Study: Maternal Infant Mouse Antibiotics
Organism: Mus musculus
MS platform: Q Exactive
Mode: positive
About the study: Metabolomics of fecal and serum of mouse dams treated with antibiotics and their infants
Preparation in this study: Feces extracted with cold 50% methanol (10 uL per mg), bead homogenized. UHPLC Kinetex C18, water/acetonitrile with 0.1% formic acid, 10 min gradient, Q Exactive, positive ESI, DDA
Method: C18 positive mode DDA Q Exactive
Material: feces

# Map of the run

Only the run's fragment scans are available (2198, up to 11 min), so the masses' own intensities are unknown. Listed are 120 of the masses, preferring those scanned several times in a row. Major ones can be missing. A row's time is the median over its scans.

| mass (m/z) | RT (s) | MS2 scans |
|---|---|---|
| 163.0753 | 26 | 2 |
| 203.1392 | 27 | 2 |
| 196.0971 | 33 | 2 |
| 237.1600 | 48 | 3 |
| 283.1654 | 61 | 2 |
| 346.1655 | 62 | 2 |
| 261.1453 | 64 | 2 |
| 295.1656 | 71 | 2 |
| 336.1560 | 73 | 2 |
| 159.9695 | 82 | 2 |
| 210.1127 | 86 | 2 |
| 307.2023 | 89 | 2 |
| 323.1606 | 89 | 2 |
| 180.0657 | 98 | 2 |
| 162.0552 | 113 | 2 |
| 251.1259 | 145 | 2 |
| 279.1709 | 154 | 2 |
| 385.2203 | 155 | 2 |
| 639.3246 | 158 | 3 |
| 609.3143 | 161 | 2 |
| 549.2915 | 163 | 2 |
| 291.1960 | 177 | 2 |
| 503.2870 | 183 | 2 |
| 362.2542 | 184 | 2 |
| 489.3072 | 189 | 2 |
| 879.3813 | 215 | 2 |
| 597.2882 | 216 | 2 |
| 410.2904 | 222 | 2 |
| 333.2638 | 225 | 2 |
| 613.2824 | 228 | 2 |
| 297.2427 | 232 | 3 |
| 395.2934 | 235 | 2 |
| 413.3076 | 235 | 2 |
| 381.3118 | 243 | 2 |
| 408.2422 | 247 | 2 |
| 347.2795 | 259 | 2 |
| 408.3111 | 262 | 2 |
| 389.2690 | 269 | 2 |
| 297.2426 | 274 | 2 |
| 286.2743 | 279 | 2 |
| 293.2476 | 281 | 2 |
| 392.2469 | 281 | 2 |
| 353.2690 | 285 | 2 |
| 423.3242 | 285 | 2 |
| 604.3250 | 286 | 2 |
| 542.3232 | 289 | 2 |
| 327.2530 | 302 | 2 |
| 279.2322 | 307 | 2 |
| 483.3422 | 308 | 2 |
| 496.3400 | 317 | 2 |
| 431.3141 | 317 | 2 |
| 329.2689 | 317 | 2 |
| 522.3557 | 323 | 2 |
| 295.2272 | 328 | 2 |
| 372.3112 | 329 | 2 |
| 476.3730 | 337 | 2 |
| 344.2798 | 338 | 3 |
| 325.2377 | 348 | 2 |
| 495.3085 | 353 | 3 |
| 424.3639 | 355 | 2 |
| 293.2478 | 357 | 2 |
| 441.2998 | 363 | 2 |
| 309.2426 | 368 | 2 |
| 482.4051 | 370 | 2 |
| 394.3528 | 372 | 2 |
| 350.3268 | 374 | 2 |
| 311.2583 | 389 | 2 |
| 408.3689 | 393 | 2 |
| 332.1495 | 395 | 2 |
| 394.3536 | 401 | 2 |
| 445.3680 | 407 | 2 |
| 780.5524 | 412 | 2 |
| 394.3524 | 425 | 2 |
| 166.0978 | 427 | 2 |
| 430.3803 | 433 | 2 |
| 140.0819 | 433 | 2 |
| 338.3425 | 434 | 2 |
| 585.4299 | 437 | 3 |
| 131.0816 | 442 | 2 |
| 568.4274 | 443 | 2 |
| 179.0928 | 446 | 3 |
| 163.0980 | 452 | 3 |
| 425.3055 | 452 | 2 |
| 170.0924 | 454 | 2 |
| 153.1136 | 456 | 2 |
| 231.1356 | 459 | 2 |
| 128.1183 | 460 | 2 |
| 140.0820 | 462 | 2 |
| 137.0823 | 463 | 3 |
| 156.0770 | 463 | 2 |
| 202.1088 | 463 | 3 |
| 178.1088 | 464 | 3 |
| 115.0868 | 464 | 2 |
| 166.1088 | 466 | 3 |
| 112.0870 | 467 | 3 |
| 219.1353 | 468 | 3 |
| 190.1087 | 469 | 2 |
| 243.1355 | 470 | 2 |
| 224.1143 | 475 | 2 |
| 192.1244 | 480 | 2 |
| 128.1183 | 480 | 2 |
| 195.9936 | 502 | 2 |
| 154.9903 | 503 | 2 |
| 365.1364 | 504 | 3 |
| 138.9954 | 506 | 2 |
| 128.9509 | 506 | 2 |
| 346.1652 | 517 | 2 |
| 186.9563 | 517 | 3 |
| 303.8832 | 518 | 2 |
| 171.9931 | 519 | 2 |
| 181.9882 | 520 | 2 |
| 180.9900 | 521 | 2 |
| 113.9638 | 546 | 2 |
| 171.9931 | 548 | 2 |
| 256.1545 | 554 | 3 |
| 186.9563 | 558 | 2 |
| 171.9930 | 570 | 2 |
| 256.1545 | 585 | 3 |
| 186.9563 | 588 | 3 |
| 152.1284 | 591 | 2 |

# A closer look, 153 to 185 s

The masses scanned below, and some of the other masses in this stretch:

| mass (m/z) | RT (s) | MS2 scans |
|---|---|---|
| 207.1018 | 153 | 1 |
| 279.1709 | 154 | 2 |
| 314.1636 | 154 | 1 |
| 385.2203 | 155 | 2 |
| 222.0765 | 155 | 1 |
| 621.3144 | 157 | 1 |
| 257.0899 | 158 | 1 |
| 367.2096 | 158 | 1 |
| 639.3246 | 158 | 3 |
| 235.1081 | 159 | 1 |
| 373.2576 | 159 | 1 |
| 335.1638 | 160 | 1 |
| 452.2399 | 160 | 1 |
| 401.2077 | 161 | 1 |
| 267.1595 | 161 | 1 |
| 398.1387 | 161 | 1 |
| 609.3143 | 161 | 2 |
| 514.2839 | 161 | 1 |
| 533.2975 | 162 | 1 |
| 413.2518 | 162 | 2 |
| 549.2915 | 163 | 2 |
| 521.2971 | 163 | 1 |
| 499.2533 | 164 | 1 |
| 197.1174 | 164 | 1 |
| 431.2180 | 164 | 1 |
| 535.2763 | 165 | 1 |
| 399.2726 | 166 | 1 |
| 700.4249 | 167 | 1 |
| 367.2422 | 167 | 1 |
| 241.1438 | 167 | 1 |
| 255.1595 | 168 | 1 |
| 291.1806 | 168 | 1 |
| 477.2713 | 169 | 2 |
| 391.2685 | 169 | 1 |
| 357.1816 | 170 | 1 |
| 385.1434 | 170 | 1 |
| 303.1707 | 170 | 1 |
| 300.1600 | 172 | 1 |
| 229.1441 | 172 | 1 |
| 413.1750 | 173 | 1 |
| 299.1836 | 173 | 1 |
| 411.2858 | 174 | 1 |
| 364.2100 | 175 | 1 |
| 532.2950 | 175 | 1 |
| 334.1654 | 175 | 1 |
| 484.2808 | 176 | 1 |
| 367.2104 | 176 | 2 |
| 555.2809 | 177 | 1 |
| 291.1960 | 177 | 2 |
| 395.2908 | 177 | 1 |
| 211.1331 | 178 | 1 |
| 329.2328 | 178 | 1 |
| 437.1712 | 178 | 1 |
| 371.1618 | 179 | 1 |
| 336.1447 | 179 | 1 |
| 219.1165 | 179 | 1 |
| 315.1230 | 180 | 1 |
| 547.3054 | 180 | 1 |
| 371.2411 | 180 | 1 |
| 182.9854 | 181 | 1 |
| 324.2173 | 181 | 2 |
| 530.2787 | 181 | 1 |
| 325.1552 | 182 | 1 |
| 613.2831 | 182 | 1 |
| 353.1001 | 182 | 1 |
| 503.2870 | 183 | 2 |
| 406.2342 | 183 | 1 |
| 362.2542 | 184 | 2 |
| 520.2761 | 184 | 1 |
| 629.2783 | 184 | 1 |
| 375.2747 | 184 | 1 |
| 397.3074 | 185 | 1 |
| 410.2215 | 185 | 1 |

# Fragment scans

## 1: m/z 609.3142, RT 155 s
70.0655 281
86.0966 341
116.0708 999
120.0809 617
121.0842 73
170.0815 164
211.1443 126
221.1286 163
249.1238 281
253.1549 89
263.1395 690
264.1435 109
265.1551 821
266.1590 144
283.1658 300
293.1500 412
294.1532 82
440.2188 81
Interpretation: C29H45N4O10+; most likely C29H44N4O10 as [M+H]+. No structure assigned. (p = 0.91). Class: Carboxylic acids and derivatives.
Assigned peaks: 293.1500: C15H21N2O4+; 283.1658: C14H23N2O4+; 265.1551: C14H21N2O3+; 263.1395: C14H19N2O3+; 253.1549: C13H21N2O3+; 249.1238: C13H17N2O3+; 221.1286: C12H17N2O2+; 211.1443: C11H19N2O2+; 170.0815: C8H12NO3+; 120.0809: C8H10N+; 116.0708: C5H10NO2+; 86.0966: C5H12N+; 70.0655: C4H8N+

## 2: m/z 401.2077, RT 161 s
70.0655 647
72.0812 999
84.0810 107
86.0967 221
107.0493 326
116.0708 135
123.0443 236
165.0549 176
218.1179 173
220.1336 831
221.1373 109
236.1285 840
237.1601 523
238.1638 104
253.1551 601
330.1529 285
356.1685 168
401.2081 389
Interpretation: C22H29N2O5+; most likely C22H28N2O5 as [M+H]+. No structure assigned. (p = 0.74).
Ranked candidates for C22H28N2O5 [M+H]+: O=C(CCc1ccc(O)cc1)NCCCCNC(=O)CCc1ccc(O)c(O)c1 (in silico): 0.09; O=C(CCc1cccc(O)c1)NCCCCNC(=O)CCc1ccc(O)c(O)c1 (in silico): 0.03; none of these: 0.88
Assigned peaks: 401.2081: C22H29N2O5+ precursor; 253.1551: C13H21N2O3+; 237.1601: C13H21N2O2+; 236.1285: C13H18NO3+; 220.1336: C13H18NO2+; 218.1179: C13H16NO2+; 165.0549: C9H9O3+; 123.0443: C7H7O2+; 116.0708: C5H10NO2+; 107.0493: C7H7O+; 86.0967: C5H12N+; 84.0810: C5H10N+; 72.0812: C4H10N+; 70.0655: C4H8N+

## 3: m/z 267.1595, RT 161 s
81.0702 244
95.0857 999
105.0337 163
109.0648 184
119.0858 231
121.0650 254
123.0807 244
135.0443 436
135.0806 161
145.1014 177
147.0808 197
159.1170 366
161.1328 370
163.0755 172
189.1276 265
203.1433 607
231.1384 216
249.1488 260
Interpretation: C15H23O4+; most likely C15H22O4 as [M+H]+. No structure assigned. (p = 0.97).
Assigned peaks: 249.1488: C15H21O3+ loss of H2O; 231.1384: C15H19O2+ loss of 2 H2O; 203.1433: C14H19O+ loss of CH2O2 + H2O; 189.1276: C13H17O+ loss of C2H6O3; 163.0755: C10H11O2+; 161.1328: C12H17+; 159.1170: C12H15+; 147.0808: C10H11O+; 145.1014: C11H13+; 135.0806: C9H11O+; 135.0443: C8H7O2+; 123.0807: C8H11O+; 121.0650: C8H9O+; 119.0858: C9H11+; 109.0648: C7H9O+; 105.0337: C7H5O+; 95.0857: C7H11+; 81.0702: C6H9+

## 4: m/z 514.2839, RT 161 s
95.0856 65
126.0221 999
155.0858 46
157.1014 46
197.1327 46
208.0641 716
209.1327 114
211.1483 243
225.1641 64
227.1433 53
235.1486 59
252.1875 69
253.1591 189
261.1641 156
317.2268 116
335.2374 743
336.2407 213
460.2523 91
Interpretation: Ion formula C26H44NO7S+; adduct and structure open. (p = 1.00).
Assigned peaks: 460.2523: C26H38NO4S+ loss of 3 H2O; 335.2374: C24H31O+; 317.2268: C24H29+; 261.1641: C20H21+; 253.1591: C18H21O+; 235.1486: C18H19+; 227.1433: C16H19O+; 225.1641: C17H21+; 211.1483: C16H19+; 209.1327: C16H17+; 208.0641: C7H14NO4S+; 197.1327: C15H17+; 157.1014: C12H13+; 155.0858: C12H11+; 126.0221: C2H8NO3S+; 95.0856: C7H11+

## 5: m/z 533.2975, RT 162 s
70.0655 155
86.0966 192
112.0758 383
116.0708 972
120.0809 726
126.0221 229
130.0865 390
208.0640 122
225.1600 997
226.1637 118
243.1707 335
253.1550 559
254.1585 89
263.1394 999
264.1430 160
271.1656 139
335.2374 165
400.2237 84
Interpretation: C27H41N4O7+; most likely C27H40N4O7 as [M+H]+. No structure assigned. (p = 0.93).
Assigned peaks: 400.2237: C22H30N3O4+; 335.2374: C24H31O+; 271.1656: C13H23N2O4+; 263.1394: C14H19N2O3+; 253.1550: C13H21N2O3+; 243.1707: C12H23N2O3+; 225.1600: C12H21N2O2+; 208.0640: C13H8N2O+•; 130.0865: C6H12NO2+; 120.0809: C8H10N+; 116.0708: C5H10NO2+; 112.0758: C6H10NO+; 86.0966: C5H12N+; 70.0655: C4H8N+

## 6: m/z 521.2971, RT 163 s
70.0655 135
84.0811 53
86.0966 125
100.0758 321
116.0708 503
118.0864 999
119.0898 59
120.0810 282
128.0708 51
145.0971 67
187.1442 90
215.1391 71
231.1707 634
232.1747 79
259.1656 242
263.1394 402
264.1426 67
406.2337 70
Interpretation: C26H41N4O7+; most likely C26H40N4O7 as [M+H]+. No structure assigned. (p = 0.98). Class: Carboxylic acids and derivatives.
Assigned peaks: 406.2337: C21H32N3O5+; 263.1394: C14H19N2O3+; 259.1656: C12H23N2O4+; 231.1707: C11H23N2O3+; 215.1391: C10H19N2O3+; 187.1442: C9H19N2O2+; 145.0971: C6H13N2O2+; 128.0708: C6H10NO2+; 120.0810: C8H10N+; 118.0864: C5H12NO2+; 116.0708: C5H10NO2+; 100.0758: C5H10NO+; 86.0966: C5H12N+; 84.0811: C5H10N+; 70.0655: C4H8N+

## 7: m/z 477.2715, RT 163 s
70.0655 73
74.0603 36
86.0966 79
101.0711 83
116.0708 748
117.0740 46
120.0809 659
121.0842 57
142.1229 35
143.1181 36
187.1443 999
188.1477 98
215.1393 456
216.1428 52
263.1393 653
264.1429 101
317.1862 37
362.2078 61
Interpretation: C24H37N4O6+; most likely C24H36N4O6 as [M+H]+. No structure assigned. (p = 0.99). Class: Polypeptides.
Ranked candidates for C24H36N4O6 [M+H]+: CCC(C)C(NC(=O)C(N)C(C)O)C(=O)NC(Cc1ccccc1)C(=O)N1CCCC1C(=O)O (in silico): 0.19; CC(C)CC(NC(=O)C(N)C(C)O)C(=O)NC(Cc1ccccc1)C(=O)N1CCCC1C(=O)O (in silico): 0.03; none of these: 0.78
Assigned peaks: 362.2078: C19H28N3O4+; 263.1393: C14H19N2O3+; 215.1393: C10H19N2O3+; 187.1443: C9H19N2O2+; 120.0809: C8H10N+; 116.0708: C5H10NO2+; 101.0711: C4H9N2O+; 86.0966: C5H12N+; 70.0655: C4H8N+

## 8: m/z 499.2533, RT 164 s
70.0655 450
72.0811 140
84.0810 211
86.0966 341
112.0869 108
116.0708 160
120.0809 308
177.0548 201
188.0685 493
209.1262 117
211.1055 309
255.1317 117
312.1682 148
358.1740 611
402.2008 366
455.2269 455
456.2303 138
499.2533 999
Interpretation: C24H36N4NaO6+; most likely C24H36N4O6 as [M+Na]+. No structure assigned. (p = 0.97).
Ranked candidates for C24H36N4O6 [M+Na]+: CCC(C)C(NC(=O)C(N)C(C)O)C(=O)NC(Cc1ccccc1)C(=O)N1CCCC1C(=O)O (in silico): 0.09; CC(C)CC(NC(=O)C(N)C(C)O)C(=O)NC(Cc1ccccc1)C(=O)N1CCCC1C(=O)O (in silico): 0.05; none of these: 0.86
Assigned peaks: 499.2533: C24H36N4NaO6+ precursor; 455.2269: C22H32N4NaO5+ loss of C2H4O; 402.2008: C19H29N3NaO5+ loss of C5H7NO; 358.1740: C17H25N3NaO4+; 312.1682: C16H23N3NaO2+; 255.1317: C10H20N2NaO4+; 211.1055: C8H16N2NaO3+; 209.1262: C9H18N2NaO2+; 188.0685: C9H11NNaO2+; 177.0548: C10H9O3+; 120.0809: C8H10N+; 116.0708: C5H10NO2+; 112.0869: C5H10N3+; 86.0966: C5H12N+; 84.0810: C5H10N+; 72.0811: C4H10N+; 70.0655: C4H8N+

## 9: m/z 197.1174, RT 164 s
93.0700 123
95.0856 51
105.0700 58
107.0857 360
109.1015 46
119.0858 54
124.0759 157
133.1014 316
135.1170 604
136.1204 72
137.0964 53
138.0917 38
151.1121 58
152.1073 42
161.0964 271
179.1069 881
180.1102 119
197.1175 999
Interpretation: Neutral formula C11H16O3 ([M+H]+); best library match Loliolide, SMILES CC1(C)CC(O)CC2(C)OC(=O)C=C12.
Assigned peaks: 197.1175: C11H17O3+ precursor; 179.1069: C11H15O2+ loss of H2O; 161.0964: C11H13O+ loss of 2 H2O; 151.1121: C10H15O+ loss of CH2O2; 137.0964: C9H13O+ loss of C2H4O2; 135.1170: C10H15+ loss of CH2O3; 133.1014: C10H13+ loss of CH2O2 + H2O; 119.0858: C9H11+ loss of C2H6O3; 109.1015: C8H13+ loss of C3H4O3; 107.0857: C8H11+ loss of C3H6O3; 105.0700: C8H9+ loss of C3H8O3; 95.0856: C7H11+; 93.0700: C7H9+

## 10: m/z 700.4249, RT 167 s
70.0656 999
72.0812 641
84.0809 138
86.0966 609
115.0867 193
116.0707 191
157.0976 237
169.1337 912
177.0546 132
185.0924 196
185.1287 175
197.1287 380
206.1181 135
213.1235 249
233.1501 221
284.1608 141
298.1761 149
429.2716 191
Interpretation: C32H58N7O10+; most likely C32H57N7O10 as [M+H]+. No structure assigned. (p = 0.96).
Assigned peaks: 429.2716: C20H37N4O6+; 298.1761: C14H24N3O4+; 284.1608: C13H22N3O4+; 233.1501: C10H21N2O4+; 213.1235: C10H17N2O3+; 206.1181: C12H16NO2+; 197.1287: C10H17N2O2+; 185.1287: C9H17N2O2+; 185.0924: C8H13N2O3+; 177.0546: C10H9O3+; 169.1337: C9H17N2O+; 157.0976: C7H13N2O2+; 116.0707: C5H10NO2+; 115.0867: C5H11N2O+; 86.0966: C5H12N+; 84.0809: C5H10N+; 72.0812: C4H10N+; 70.0656: C4H8N+

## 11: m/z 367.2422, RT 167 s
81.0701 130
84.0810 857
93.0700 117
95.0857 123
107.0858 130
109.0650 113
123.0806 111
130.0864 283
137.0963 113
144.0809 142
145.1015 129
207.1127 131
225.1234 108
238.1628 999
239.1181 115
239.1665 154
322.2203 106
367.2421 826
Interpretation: Precursor loses CH3NO to 322.2203. Low-mass fragments fit 145.1015 C11H13+, 144.0809 C10H10N+, 137.0963 C9H13O+, 130.0864 C6H12NO2+, 123.0806 C8H11O+, 109.0650 C7H9O+, 107.0858 C8H11+, 95.0857 C7H11+, 93.0700 C7H9+, 84.0810 C5H10N+, 81.0701 C6H9+. Formula candidates: C20H35N2O2S+, score 0.19. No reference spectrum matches.

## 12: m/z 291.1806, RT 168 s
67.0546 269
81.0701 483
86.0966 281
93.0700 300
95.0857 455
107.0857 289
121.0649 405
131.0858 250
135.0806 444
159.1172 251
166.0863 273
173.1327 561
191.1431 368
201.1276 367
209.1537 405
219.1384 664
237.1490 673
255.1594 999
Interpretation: Precursor loses 2 H2O to 255.1594, 3 H2O to 237.1490. Low-mass fragments fit 95.0857 C7H11+, 86.0966 C5H12N+, 81.0701 C6H9+, 67.0546 C5H7+. No formula scored well. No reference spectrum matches.

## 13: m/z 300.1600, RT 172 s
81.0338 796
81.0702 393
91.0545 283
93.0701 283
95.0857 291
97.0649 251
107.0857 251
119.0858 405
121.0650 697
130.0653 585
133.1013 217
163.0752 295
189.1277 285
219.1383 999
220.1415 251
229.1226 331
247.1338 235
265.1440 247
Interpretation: Formula only (level 4): C18H21NO3, [M+H]+.
Assigned peaks: 247.1338: C15H19O3+ loss of C3H3N; 229.1226: C15H17O2+ loss of C3H5NO; 219.1383: C14H19O2+ loss of C4H3NO; 189.1277: C13H17O+; 163.0752: C10H11O2+; 133.1013: C10H13+; 130.0653: C9H8N+; 121.0650: C8H9O+; 119.0858: C9H11+; 107.0857: C8H11+; 97.0649: C6H9O+; 95.0857: C7H11+; 93.0701: C7H9+; 91.0545: C7H7+; 81.0702: C6H9+; 81.0338: C5H5O+

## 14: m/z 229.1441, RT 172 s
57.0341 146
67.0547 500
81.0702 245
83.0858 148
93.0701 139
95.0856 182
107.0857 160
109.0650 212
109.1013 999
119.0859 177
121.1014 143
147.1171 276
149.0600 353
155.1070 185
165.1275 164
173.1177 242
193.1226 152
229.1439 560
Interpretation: Precursor loses 2 H2O to 193.1226, CH2O2 + H2O to 165.1275, C6H10O4 to 83.0858. Low-mass fragments fit 173.1177 C9H17O3+, 165.1275 C11H17O+, 155.1070 C9H15O2+, 109.1013 C8H13+, 109.0650 C7H9O+, 107.0857 C8H11+, 95.0856 C7H11+, 93.0701 C7H9+, 83.0858 C6H11+, 81.0702 C6H9+, 67.0547 C5H7+. No formula scored well. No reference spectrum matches.

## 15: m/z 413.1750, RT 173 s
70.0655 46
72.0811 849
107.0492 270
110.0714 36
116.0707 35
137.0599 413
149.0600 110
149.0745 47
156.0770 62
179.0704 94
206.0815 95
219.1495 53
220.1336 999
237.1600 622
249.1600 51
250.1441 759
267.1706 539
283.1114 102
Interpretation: Low-mass fragments fit 156.0770 C6H10N3O2+, 137.0599 C8H9O2+, 107.0492 C7H7O+, 72.0811 C4H10N+. Formula candidates: C19H29N2O6S+, score 0.44. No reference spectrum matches.

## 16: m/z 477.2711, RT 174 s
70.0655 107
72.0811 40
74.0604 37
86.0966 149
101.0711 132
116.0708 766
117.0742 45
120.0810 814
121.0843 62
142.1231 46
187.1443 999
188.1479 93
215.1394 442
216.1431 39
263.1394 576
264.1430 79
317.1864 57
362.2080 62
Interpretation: C24H37N4O6+; most likely C24H36N4O6 as [M+H]+. No structure assigned. (p = 0.98).
Ranked candidates for C24H36N4O6 [M+H]+: CCC(C)C(NC(=O)C(N)C(C)O)C(=O)NC(Cc1ccccc1)C(=O)N1CCCC1C(=O)O (in silico): 0.19; CC(C)CC(NC(=O)C(N)C(C)O)C(=O)NC(Cc1ccccc1)C(=O)N1CCCC1C(=O)O (in silico): 0.03; none of these: 0.78
Assigned peaks: 362.2080: C19H28N3O4+; 317.1864: C18H25N2O3+; 263.1394: C14H19N2O3+; 215.1394: C10H19N2O3+; 187.1443: C9H19N2O2+; 142.1231: C8H16NO+; 120.0810: C8H10N+; 116.0708: C5H10NO2+; 101.0711: C4H9N2O+; 86.0966: C5H12N+; 72.0811: C4H10N+; 70.0655: C4H8N+

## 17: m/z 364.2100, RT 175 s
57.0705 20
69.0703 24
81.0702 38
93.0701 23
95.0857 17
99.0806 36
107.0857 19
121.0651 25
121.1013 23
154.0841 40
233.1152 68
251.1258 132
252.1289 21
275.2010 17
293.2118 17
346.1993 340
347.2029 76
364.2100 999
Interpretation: C18H31NNaO5+; most likely C18H31NO5 as [M+Na]+. No structure assigned. (p = 0.98).
Assigned peaks: 364.2100: C18H31NNaO5+ precursor; 346.1993: C18H29NNaO4+ loss of H2O; 293.2118: C18H29O3+ loss of H2NNaO2; 275.2010: C18H27O2+; 251.1258: C12H20NaO4+; 233.1152: C12H18NaO3+; 154.0841: C6H13NNaO2+; 121.0651: C8H9O+; 107.0857: C8H11+; 99.0806: C6H11O+; 95.0857: C7H11+; 93.0701: C7H9+; 81.0702: C6H9+; 69.0703: C5H9+; 57.0705: C4H9+

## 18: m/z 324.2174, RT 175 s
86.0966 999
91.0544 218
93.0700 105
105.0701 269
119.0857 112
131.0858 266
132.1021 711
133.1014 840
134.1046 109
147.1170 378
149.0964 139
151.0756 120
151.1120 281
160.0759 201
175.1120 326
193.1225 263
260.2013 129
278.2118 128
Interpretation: JA-L-Ile, CCC=CCC1C(=O)CCC1CC(=O)NC(C(=O)O)C(C)CC or a close isomer (C18H29NO4, [M+H]+). (p = 0.92). Class: Carboxylic acids and derivatives.
Assigned peaks: 278.2118: C17H28NO2+ loss of CH2O2; 260.2013: C17H26NO+ loss of CH2O2 + H2O; 193.1225: C12H17O2+; 175.1120: C12H15O+; 160.0759: C10H10NO+; 151.1120: C10H15O+; 151.0756: C9H11O2+; 149.0964: C10H13O+; 147.1170: C11H15+; 133.1014: C10H13+; 132.1021: C6H14NO2+; 131.0858: C10H11+; 119.0857: C9H11+; 105.0701: C8H9+; 93.0700: C7H9+; 91.0544: C7H7+; 86.0966: C5H12N+

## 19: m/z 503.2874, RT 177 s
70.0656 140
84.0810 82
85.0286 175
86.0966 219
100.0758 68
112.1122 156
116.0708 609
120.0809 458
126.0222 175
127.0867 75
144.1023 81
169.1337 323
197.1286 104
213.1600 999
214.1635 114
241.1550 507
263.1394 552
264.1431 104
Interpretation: Ion formula C26H39N4O6+; adduct and structure open. (p = 0.96).
Assigned peaks: 263.1394: C14H19N2O3+; 241.1550: C12H21N2O3+; 213.1600: C11H21N2O2+; 197.1286: C10H17N2O2+; 169.1337: C9H17N2O+; 144.1023: C7H14NO2+; 127.0867: C6H11N2O+; 120.0809: C8H10N+; 116.0708: C5H10NO2+; 112.1122: C7H14N+; 100.0758: C5H10NO+; 86.0966: C5H12N+; 85.0286: C4H5O2+; 84.0810: C5H10N+; 70.0656: C4H8N+

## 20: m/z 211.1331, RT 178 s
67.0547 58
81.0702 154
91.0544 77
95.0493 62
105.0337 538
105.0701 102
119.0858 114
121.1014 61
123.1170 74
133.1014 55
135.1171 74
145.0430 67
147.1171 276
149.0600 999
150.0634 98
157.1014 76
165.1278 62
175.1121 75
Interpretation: Ion formula C12H19O3+; adduct and structure open. (p = 1.00).
Assigned peaks: 175.1121: C12H15O+ loss of 2 H2O; 165.1278: C11H17O+ loss of CH2O2; 157.1014: C12H13+ loss of 3 H2O; 149.0600: C9H9O2+; 147.1171: C11H15+ loss of CH2O2 + H2O; 135.1171: C10H15+ loss of C2H4O3; 133.1014: C10H13+ loss of C2H6O3; 123.1170: C9H15+ loss of C3H4O3; 119.0858: C9H11+ loss of C3H8O3; 105.0701: C8H9+; 105.0337: C7H5O+; 95.0493: C6H7O+; 91.0544: C7H7+; 81.0702: C6H9+; 67.0547: C5H7+

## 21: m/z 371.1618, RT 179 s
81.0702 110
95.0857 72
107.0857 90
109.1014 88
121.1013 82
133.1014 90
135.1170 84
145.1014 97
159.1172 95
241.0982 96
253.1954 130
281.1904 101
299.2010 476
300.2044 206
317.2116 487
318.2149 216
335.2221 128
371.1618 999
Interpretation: Low-mass fragments fit 159.1172 C12H15+, 145.1014 C11H13+, 135.1170 C10H15+, 133.1014 C10H13+, 109.1014 C8H13+, 107.0857 C8H11+, 95.0857 C7H11+, 81.0702 C6H9+. No formula scored well. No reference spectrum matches.

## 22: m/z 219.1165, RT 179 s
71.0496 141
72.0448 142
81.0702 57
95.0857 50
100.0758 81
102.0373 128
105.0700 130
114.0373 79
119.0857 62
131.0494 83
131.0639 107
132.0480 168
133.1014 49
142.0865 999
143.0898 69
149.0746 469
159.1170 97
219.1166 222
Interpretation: C9H19N2O2S+; most likely C9H18N2O2S as [M+H]+. No structure assigned. (p = 0.94). Class: Carboxylic acids and derivatives.
Ranked candidates for C9H18N2O2S [M+H]+: CC(C)C(=O)NCCC(=O)NCCS (in silico): 0.16; N-[3-oxo-3-(2-sulfanylethylamino)propyl]butanamide, CCCC(=O)NCCC(=O)NCCS: 0.08; none of these: 0.76
Assigned peaks: 219.1166: C9H19N2O2S+ precursor; 149.0746: C5H13N2OS+ loss of C4H6O; 142.0865: C7H12NO2+ loss of C2H7NS; 132.0480: C5H10NOS+ loss of C4H9NO; 131.0639: C5H11N2S+ loss of C4H8O2; 119.0857: C9H11+; 114.0373: C5H8NS+; 105.0700: C8H9+; 102.0373: C4H8NS+; 100.0758: C5H10NO+; 95.0857: C7H11+; 81.0702: C6H9+; 72.0448: C3H6NO+; 71.0496: C4H7O+

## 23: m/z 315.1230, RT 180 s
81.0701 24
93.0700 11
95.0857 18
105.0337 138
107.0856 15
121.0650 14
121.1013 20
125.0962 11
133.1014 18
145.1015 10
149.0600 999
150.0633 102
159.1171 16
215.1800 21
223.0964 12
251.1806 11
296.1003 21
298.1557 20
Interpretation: [M+H]+ of C18H18O5, probably Diethylene glycol dibenzoate, O=C(OCCOCCOC(=O)c1ccccc1)c1ccccc1. (p = 0.83).
Ranked candidates for C18H18O5 [M+H]+: Diethylene glycol dibenzoate, O=C(OCCOCCOC(=O)c1ccccc1)c1ccccc1: 0.83; none of these: 0.17
Assigned peaks: 149.0600: C9H9O2+ (*CCOC(=O)c1ccccc1); 105.0337: C7H5O+ benzoyl

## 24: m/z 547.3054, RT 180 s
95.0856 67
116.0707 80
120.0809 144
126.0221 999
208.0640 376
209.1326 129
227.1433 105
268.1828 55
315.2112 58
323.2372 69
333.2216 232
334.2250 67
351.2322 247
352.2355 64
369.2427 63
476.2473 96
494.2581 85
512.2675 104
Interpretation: Tentative composition C26H47N2O8S+. (p = 0.54).
Ranked candidates for C26H43NO8S [M+NH4]+: CC(C=CC(=O)NCCS(=O)(=O)O)C1CCC2C3C(O)C(O)C4CC(O)CCC4(C)C3CC(O)C12C: 0.14; none of these: 0.86
Assigned peaks: 512.2675: C26H42NO7S+ loss of H2O + NH3; 494.2581: C26H40NO6S+ loss of 2 H2O + NH3; 476.2473: C26H38NO5S+; 315.2112: C16H31N2O2S+; 227.1433: C16H19O+; 208.0640: C7H14NO4S+; 126.0221: C2H8NO3S+; 120.0809: C8H10N+; 116.0707: C5H10NO2+; 95.0856: C7H11+

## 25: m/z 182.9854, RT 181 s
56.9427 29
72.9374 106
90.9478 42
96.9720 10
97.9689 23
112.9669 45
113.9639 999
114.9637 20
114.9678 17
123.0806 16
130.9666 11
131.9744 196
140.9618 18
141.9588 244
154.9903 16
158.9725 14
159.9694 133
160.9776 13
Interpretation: Reads as inorganic or metal-containing ion. (p = 0.80)

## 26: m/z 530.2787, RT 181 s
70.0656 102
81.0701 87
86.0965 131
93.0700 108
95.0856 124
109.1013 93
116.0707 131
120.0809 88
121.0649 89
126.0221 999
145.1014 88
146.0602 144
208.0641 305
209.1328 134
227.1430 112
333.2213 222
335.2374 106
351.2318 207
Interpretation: Ion formula C26H44NO8S+; adduct and structure open. (p = 0.98). Class: Steroids and steroid derivatives.
Ranked candidates for C26H43NO8S [M+H]+: CC(C=CC(=O)NCCS(=O)(=O)O)C1CCC2C3C(O)C(O)C4CC(O)CCC4(C)C3CC(O)C12C: 0.14; none of these: 0.86
Assigned peaks: 351.2318: C24H31O2+; 335.2374: C24H31O+; 333.2213: C24H29O+; 227.1430: C16H19O+; 209.1328: C16H17+; 208.0641: C7H14NO4S+; 146.0602: C9H8NO+; 145.1014: C11H13+; 126.0221: C2H8NO3S+; 121.0649: C8H9O+; 120.0809: C8H10N+; 116.0707: C5H10NO2+; 109.1013: C8H13+; 95.0856: C7H11+; 93.0700: C7H9+; 86.0965: C5H12N+; 81.0701: C6H9+; 70.0656: C4H8N+

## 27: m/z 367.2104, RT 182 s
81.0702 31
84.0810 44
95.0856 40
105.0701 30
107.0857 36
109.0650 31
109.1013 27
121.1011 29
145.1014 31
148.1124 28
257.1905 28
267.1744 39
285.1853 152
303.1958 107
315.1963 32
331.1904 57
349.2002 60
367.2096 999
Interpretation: Precursor loses H2O to 349.2002, 2 H2O to 331.1904. Low-mass fragments fit 148.1124 C10H14N+, 145.1014 C11H13+, 109.1013 C8H13+, 109.0650 C7H9O+, 107.0857 C8H11+, 105.0701 C8H9+, 95.0856 C7H11+, 84.0810 C5H10N+, 81.0702 C6H9+. No formula scored well. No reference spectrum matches.

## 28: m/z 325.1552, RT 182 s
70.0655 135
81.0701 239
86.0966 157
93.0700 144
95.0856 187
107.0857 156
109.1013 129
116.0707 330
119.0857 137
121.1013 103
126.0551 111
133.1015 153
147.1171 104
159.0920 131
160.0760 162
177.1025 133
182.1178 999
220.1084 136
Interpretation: [M+H]+ of C19H20N2O3; best candidate, uncertain: O=C(CCc1ccc(O)cc1)NCCc1c[nH]c2ccc(O)cc12. (p = 0.52). Class: Indoles and derivatives.
Ranked candidates for C19H20N2O3 [M+H]+: O=C(CCc1ccc(O)cc1)NCCc1c[nH]c2ccc(O)cc12: 0.52; none of these: 0.48
Assigned peaks: 182.1178: C10H16NO2+; 177.1025: C10H13N2O+; 160.0760: C10H10NO+; 159.0920: C10H11N2+; 147.1171: C11H15+; 133.1015: C10H13+; 126.0551: C6H8NO2+; 119.0857: C9H11+; 116.0707: C5H10NO2+; 109.1013: C8H13+; 107.0857: C8H11+; 95.0856: C7H11+; 93.0700: C7H9+; 86.0966: C5H12N+; 81.0701: C6H9+; 70.0655: C4H8N+

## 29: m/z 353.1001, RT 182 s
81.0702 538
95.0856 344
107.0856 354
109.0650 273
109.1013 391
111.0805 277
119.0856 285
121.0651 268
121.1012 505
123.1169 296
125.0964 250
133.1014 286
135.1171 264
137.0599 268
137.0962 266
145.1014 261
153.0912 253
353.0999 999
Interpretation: Low-mass fragments fit 153.0912 C9H13O2+, 145.1014 C11H13+, 137.0962 C9H13O+, 137.0599 C8H9O2+, 135.1171 C10H15+, 133.1014 C10H13+, 125.0964 C8H13O+, 123.1169 C9H15+, 121.0651 C8H9O+, 119.0856 C9H11+, 111.0805 C7H11O+, 109.1013 C8H13+, 109.0650 C7H9O+, 107.0856 C8H11+, 95.0856 C7H11+, 81.0702 C6H9+. No formula scored well. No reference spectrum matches.

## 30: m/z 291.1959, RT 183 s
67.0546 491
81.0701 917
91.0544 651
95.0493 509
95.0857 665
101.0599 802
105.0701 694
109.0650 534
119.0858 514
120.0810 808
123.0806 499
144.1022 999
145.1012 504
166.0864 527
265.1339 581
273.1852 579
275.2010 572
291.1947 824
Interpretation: Precursor loses H2O to 273.1852. Low-mass fragments fit 145.1012 C11H13+, 123.0806 C8H11O+, 119.0858 C9H11+, 109.0650 C7H9O+, 105.0701 C8H9+, 101.0599 C5H9O2+, 95.0857 C7H11+, 95.0493 C6H7O+, 91.0544 C7H7+, 81.0701 C6H9+, 67.0546 C5H7+. No formula scored well. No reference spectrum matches.

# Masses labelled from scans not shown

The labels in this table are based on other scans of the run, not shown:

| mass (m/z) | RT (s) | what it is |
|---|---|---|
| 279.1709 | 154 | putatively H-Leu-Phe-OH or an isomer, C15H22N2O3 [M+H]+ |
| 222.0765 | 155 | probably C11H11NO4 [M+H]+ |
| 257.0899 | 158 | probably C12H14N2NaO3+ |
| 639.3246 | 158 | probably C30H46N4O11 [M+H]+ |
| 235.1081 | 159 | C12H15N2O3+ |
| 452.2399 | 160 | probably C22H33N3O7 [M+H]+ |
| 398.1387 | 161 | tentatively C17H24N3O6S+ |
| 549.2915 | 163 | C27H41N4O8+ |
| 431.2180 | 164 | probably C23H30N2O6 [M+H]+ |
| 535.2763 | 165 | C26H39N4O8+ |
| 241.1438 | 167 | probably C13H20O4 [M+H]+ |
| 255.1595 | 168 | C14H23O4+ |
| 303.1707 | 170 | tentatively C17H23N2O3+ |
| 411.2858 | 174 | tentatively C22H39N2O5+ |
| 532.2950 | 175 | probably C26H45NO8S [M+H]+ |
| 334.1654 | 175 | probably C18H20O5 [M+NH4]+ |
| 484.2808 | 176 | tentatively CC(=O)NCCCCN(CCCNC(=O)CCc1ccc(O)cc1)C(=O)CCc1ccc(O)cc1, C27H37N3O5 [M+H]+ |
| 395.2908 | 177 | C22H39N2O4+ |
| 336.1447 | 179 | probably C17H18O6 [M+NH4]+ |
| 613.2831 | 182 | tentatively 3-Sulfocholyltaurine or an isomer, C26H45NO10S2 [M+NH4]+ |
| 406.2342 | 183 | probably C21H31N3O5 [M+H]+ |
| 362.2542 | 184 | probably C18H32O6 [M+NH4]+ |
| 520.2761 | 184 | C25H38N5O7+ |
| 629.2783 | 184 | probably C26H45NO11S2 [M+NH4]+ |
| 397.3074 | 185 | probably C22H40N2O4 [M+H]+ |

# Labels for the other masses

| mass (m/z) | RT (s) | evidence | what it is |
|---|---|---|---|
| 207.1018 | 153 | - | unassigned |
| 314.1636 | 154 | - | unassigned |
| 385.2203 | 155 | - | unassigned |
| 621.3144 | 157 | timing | probably [M+H-H2O]+ of the molecule that gives 639.3246 (C30H46N4O11) |
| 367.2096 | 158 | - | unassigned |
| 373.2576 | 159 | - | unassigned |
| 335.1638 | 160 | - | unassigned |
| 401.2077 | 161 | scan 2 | probably C22H28N2O5 [M+H]+ |
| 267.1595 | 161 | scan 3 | probably C15H22O4 [M+H]+ |
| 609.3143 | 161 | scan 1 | probably C29H44N4O10 [M+H]+ |
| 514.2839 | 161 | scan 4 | C26H44NO7S+ |
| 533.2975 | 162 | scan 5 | probably C27H40N4O7 [M+H]+ |
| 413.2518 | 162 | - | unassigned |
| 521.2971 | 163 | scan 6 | probably C26H40N4O7 [M+H]+ |
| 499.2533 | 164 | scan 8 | probably C24H36N4O6 [M+Na]+ |
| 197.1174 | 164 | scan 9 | putatively Loliolide, C11H16O3 [M+H]+ |
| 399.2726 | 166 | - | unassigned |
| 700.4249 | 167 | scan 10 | probably C32H57N7O10 [M+H]+ |
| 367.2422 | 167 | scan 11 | unassigned |
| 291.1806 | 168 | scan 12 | unassigned |
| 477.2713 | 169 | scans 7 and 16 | probably C24H36N4O6 [M+H]+ |
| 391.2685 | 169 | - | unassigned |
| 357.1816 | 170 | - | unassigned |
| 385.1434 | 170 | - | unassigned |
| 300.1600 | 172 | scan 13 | probably C18H21NO3 [M+H]+ |
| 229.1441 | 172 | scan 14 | unassigned |
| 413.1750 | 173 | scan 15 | unassigned |
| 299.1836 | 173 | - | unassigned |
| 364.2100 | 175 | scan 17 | probably C18H31NO5 [M+Na]+ |
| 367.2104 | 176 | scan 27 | unassigned |
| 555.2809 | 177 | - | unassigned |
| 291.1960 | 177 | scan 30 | unassigned |
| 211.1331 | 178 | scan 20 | C12H19O3+ |
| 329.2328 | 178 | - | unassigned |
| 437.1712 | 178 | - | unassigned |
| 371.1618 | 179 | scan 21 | unassigned |
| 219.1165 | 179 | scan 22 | probably C9H18N2O2S [M+H]+ |
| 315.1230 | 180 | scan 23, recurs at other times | likely Diethylene glycol dibenzoate, C18H18O5 [M+H]+, usually a lab contaminant (perhaps background, or a peak's tail) |
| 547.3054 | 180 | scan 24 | tentatively C26H47N2O8S+ |
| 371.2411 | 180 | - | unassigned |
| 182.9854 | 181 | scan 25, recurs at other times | probably an inorganic or metal-containing ion (perhaps background, or a peak's tail) |
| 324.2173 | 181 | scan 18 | JA-L-Ile or an isomer, C18H29NO4 [M+H]+ |
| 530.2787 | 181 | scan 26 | C26H44NO8S+ |
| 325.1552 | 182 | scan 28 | tentatively O=C(CCc1ccc(O)cc1)NCCc1c[nH]c2ccc(O)cc12, C19H20N2O3 [M+H]+ |
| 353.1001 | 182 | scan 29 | unassigned |
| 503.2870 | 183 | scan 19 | C26H39N4O6+ |
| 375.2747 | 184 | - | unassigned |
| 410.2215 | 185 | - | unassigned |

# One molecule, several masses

- At 158 s, 2 masses probably come from one molecule, C30H46N4O11: 639.3246 [M+H]+ and 621.3144 [M+H-H2O]+.